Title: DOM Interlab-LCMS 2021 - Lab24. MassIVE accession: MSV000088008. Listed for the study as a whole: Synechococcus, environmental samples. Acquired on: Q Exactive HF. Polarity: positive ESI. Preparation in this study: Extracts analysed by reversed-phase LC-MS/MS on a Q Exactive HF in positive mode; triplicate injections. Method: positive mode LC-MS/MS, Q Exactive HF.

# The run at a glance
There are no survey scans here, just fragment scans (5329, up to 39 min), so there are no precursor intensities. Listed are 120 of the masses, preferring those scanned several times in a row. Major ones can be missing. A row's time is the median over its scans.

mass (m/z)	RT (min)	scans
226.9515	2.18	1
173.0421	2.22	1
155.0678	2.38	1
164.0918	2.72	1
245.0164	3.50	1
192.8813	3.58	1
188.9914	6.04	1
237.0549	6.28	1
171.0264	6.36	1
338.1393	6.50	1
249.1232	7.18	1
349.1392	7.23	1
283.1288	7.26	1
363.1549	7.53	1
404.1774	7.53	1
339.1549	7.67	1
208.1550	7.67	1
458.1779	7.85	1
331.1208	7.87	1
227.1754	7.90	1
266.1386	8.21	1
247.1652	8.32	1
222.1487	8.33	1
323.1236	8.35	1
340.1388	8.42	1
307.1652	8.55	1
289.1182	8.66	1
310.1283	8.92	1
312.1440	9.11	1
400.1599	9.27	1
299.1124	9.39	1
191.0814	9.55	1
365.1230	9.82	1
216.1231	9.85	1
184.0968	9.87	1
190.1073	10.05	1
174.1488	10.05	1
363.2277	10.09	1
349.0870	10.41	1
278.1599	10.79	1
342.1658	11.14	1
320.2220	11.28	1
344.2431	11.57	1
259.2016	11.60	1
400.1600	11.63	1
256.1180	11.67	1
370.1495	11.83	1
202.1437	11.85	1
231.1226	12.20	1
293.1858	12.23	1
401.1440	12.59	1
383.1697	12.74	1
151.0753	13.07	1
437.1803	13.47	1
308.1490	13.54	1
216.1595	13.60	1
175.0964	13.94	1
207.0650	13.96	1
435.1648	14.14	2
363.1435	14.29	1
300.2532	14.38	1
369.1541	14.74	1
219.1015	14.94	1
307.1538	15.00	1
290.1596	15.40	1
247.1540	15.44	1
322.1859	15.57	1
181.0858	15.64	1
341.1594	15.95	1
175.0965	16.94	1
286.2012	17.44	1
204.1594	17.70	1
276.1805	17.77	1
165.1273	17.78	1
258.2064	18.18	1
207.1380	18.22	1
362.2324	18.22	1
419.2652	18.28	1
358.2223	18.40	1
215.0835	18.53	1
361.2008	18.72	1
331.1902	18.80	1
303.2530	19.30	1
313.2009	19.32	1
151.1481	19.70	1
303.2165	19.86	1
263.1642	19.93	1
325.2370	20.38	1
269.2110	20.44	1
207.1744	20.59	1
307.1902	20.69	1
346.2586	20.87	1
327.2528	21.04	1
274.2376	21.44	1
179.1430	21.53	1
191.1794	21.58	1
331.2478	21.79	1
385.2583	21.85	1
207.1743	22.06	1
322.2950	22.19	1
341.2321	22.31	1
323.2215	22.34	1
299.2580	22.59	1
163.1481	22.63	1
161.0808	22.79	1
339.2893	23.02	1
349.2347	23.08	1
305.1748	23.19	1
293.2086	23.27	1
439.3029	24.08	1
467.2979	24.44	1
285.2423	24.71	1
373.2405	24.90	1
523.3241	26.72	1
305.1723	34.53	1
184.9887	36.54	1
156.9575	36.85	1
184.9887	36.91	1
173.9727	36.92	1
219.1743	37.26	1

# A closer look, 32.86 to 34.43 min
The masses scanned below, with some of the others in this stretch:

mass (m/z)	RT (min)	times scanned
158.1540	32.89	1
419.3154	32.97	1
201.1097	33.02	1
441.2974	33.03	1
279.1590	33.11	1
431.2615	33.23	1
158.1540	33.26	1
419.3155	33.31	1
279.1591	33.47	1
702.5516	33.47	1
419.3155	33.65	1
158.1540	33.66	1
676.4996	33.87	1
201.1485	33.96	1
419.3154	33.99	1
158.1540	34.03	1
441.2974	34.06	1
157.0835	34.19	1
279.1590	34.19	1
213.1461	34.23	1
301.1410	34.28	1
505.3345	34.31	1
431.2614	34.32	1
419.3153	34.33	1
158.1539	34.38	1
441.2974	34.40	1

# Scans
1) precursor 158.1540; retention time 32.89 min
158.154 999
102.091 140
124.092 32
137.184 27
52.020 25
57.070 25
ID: C9H20NO+; most likely C9H19NO as [M+H]+. No structure assigned. Estimated probability 0.92.
Peaks:
- 57.070 C4H9+ (loss of C5H11NO)
- 102.091 C5H12NO+ (loss of C4H8)
- 158.154 C9H20NO+ (precursor)
Chance of each structure for C9H19NO [M+H]+:
- N,N-dibutylformamide, CCCCN(C=O)CCCC: 0.18
- N-tert-butyl-2,2-dimethylpropanamide, CC(C)(C)NC(=O)C(C)(C)C: 0.04
- something else: 0.78

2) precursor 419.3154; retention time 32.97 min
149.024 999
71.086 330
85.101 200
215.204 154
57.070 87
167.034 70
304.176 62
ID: Formula candidates: C26H43O4+ 0.90. The first would be C26H42O4 as [M+H]+. Under C26H43O4+: peaks explained: 167.034 C8H7O4+, 149.024 C8H5O3+, 85.101 C6H13+, 71.086 C5H11+, 57.070 C4H9+. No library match.

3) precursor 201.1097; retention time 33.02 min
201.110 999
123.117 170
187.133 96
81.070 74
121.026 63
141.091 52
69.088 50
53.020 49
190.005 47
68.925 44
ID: Ion formula probably C8H18NaO4+. The call may need more than this one scan.

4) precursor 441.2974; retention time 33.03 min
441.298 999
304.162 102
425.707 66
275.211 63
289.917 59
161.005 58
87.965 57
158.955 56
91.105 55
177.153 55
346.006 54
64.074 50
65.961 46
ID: The ion is C26H42NaO4+. This ion alone may not settle the call.

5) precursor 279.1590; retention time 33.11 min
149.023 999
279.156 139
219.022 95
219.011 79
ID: C16H23O4+; most likely C16H22O4 as [M+H]+. No structure assigned. Estimated probability 0.85. Class: Benzene and substituted derivatives.
Peaks:
- 149.023 C8H5O3+ (loss of C8H18O)
- 279.156 C16H23O4+ (precursor)
Chance of each structure for C16H22O4 [M+H]+:
- Dibutyl phthalate, CCCCOC(=O)c1ccccc1C(=O)OCCCC: 0.26
- Octyl hydrogen phthalate, CCCCCCCCOC(=O)c1ccccc1C(=O)O: 0.06
- Diisobutyl phthalate, CC(C)COC(=O)c1ccccc1C(=O)OCC(C)C: 0.05
- something else: 0.63

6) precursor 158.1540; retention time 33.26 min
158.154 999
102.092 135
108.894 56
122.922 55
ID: C9H20NO+; most likely C9H19NO as [M+H]+. No structure assigned. Estimated probability 0.90.
Peaks:
- 102.092 C5H12NO+ (loss of C4H8)
- 158.154 C9H20NO+ (precursor)

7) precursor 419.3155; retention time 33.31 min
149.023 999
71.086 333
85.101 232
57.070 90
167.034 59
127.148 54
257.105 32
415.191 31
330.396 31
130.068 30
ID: Formula candidates: C26H43O4+ 0.88. Under C26H43O4+: assigned product ions: 167.034 C8H7O4+, 149.023 C8H5O3+, 127.148 C9H19+, 85.101 C6H13+, 71.086 C5H11+, 57.070 C4H9+. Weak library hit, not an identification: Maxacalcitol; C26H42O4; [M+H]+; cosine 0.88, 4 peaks. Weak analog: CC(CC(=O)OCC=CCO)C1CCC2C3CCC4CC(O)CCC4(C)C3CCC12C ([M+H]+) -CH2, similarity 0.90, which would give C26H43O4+.

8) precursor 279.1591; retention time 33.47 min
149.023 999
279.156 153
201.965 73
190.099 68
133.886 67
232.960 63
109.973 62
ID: C16H23O4+; most likely C16H22O4 as [M+H]+. No structure assigned. Estimated probability 0.95.
Peaks:
- 149.023 C8H5O3+ (loss of C8H18O)
- 279.156 C16H23O4+ (precursor)
Chance of each structure for C16H22O4 [M+H]+:
- Dibutyl phthalate, CCCCOC(=O)c1ccccc1C(=O)OCCCC: 0.14
- Octyl hydrogen phthalate, CCCCCCCCOC(=O)c1ccccc1C(=O)O: 0.06
- Diisobutyl phthalate, CC(C)COC(=O)c1ccccc1C(=O)OCC(C)C: 0.05
- something else: 0.75

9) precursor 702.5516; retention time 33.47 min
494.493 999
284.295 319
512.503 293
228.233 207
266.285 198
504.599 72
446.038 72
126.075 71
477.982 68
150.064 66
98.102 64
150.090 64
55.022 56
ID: C39H76NO9+; most likely C39H75NO9 as [M+H]+. No structure assigned. Estimated probability 0.81.
Peaks:
- 228.233 C14H30NO+
- 266.285 C18H36N+
- 284.295 C18H38NO+
- 494.493 C32H64NO2+
- 512.503 C32H66NO3+ (loss of C7H10O6)

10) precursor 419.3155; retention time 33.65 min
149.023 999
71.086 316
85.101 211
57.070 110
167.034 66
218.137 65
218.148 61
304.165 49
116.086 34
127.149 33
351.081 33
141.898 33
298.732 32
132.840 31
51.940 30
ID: Formula candidates: C26H43O4+ 0.88. The first would be C26H42O4 as [M+H]+. Under C26H43O4+: fragment formulas: 167.034 C8H7O4+, 149.023 C8H5O3+, 85.101 C6H13+, 71.086 C5H11+, 57.070 C4H9+. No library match. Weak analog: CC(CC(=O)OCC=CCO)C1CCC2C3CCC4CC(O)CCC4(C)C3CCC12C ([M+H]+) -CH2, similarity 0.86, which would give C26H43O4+.

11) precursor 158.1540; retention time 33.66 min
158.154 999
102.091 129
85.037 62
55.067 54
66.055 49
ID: C9H20NO+; most likely C9H19NO as [M+H]+. No structure assigned.

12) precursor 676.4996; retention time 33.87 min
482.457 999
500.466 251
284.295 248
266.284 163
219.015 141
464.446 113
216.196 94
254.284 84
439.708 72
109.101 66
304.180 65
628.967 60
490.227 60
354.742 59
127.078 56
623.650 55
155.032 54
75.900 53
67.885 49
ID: C36H70NO10+; most likely C36H69NO10 as [M+H]+. No structure assigned. Estimated probability 0.91.
Peaks:
- 109.101 C8H13+
- 216.196 C12H26NO2+
- 254.284 C17H36N+
- 266.284 C18H36N+
- 284.295 C18H38NO+
- 464.446 C30H58NO2+
- 482.457 C30H60NO3+ (loss of C6H10O7)
- 500.466 C30H62NO4+ (loss of C6H8O6)
Chance of each structure for C36H69NO10 [M+H]+:
- CCCCCCCCCCCCCCCC(O)C(COC1OC(C(=O)O)C(O)C(O)C1O)NC(=O)C(O)CCCCCCCCCC (in silico): 0.19
- something else: 0.81

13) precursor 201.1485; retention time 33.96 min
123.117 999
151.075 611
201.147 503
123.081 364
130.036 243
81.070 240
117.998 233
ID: C11H21O3+; most likely C11H20O3 as [M+H]+. No structure assigned. Estimated probability 0.77.
Peaks:
- 81.070 C6H9+ (loss of C5H12O3)
- 123.081 C8H11O+
- 123.117 C9H15+ (loss of C2H6O3)
- 201.147 C11H21O3+ (precursor)

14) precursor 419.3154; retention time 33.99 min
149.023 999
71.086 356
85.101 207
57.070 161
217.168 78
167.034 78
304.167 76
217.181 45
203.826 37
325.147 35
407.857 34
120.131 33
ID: Formula candidates: C26H43O4+ 0.87. Under C26H43O4+: fragments: 217.181 C12H25O3+, 167.034 C8H7O4+, 149.023 C8H5O3+, 85.101 C6H13+, 71.086 C5H11+, 57.070 C4H9+. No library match.

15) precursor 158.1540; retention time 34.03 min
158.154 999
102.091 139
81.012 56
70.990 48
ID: C9H20NO+; most likely C9H19NO as [M+H]+. No structure assigned. Estimated probability 0.91.
Peaks:
- 102.091 C5H12NO+ (loss of C4H8)
- 158.154 C9H20NO+ (precursor)

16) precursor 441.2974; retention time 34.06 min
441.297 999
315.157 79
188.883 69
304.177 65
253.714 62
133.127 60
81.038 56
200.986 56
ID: The ion is C26H42NaO4+. This ion alone may not settle the call.

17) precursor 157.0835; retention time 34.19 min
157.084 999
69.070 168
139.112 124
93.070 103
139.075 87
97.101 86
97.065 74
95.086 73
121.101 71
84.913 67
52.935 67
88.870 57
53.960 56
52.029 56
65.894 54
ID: Ion formula probably C6H14NaO3+. The call may need more than this one scan.

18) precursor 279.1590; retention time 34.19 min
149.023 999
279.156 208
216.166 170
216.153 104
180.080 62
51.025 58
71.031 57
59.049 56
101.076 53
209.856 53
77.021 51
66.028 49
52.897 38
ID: C16H23O4+; most likely C16H22O4 as [M+H]+. No structure assigned. Estimated probability 0.82.
Peaks:
- 59.049 C3H7O+
- 149.023 C8H5O3+ (loss of C8H18O)
- 279.156 C16H23O4+ (precursor)

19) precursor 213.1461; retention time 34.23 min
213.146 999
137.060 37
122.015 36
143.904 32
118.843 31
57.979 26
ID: The ion is C10H22NaO3+. This ion alone may not settle the call.

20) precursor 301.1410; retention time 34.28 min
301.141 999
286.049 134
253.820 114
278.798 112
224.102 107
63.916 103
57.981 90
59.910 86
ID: Ion formula probably C16H22NaO4+. This ion alone may not settle the call.

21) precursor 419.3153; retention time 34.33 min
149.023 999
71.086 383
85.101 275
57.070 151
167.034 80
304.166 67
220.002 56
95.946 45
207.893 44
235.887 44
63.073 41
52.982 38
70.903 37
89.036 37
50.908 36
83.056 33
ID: Formula candidates: C26H43O4+ 0.74. The first would be C26H42O4 as [M+H]+. Under C26H43O4+: peaks explained: 167.034 C8H7O4+, 149.023 C8H5O3+, 85.101 C6H13+, 71.086 C5H11+, 57.070 C4H9+. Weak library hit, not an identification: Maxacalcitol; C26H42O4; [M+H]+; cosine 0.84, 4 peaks.

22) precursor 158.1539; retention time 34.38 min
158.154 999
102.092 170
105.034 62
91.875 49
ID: C9H20NO+; most likely C9H19NO as [M+H]+. No structure assigned. Estimated probability 0.91.
Peaks:
- 102.092 C5H12NO+ (loss of C4H8)
- 158.154 C9H20NO+ (precursor)

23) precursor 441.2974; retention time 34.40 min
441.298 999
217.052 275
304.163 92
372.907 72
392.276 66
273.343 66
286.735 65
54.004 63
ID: The ion is C26H42NaO4+. This ion alone may not settle the call.

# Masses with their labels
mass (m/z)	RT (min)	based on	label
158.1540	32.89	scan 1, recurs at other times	probably C9H19NO [M+H]+ (perhaps background, or a peak's tail)
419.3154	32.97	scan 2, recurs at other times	unlabelled (perhaps background, or a peak's tail)
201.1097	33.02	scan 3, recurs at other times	tentatively C8H18NaO4+ (perhaps background, or a peak's tail)
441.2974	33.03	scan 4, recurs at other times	probably C26H42NaO4+ (perhaps background, or a peak's tail)
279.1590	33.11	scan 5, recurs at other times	probably C16H22O4 [M+H]+ (perhaps background, or a peak's tail)
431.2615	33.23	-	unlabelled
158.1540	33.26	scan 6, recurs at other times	probably C9H19NO [M+H]+ (perhaps background, or a peak's tail)
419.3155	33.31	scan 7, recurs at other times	unlabelled (perhaps background, or a peak's tail)
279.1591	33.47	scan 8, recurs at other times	probably C16H22O4 [M+H]+ (perhaps background, or a peak's tail)
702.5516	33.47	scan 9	probably C39H75NO9 [M+H]+
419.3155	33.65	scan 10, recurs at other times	unlabelled (perhaps background, or a peak's tail)
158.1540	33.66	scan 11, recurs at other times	probably C9H19NO [M+H]+ (perhaps background, or a peak's tail)
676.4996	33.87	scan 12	probably C36H69NO10 [M+H]+
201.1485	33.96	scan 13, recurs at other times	probably C11H20O3 [M+H]+ (perhaps background, or a peak's tail)
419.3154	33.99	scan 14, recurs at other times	unlabelled (perhaps background, or a peak's tail)
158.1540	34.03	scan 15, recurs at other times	probably C9H19NO [M+H]+ (perhaps background, or a peak's tail)
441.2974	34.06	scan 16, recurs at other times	probably C26H42NaO4+ (perhaps background, or a peak's tail)
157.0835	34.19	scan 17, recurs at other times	tentatively C6H14NaO3+ (perhaps background, or a peak's tail)
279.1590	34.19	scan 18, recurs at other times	probably C16H22O4 [M+H]+ (perhaps background, or a peak's tail)
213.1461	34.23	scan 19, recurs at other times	probably C10H22NaO3+ (perhaps background, or a peak's tail)
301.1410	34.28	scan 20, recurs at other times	tentatively C16H22NaO4+ (perhaps background, or a peak's tail)
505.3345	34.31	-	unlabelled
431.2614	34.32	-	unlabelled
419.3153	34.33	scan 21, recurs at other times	unlabelled (perhaps background, or a peak's tail)
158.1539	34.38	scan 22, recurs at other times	probably C9H19NO [M+H]+ (perhaps background, or a peak's tail)
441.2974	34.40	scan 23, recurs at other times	probably C26H42NaO4+ (perhaps background, or a peak's tail)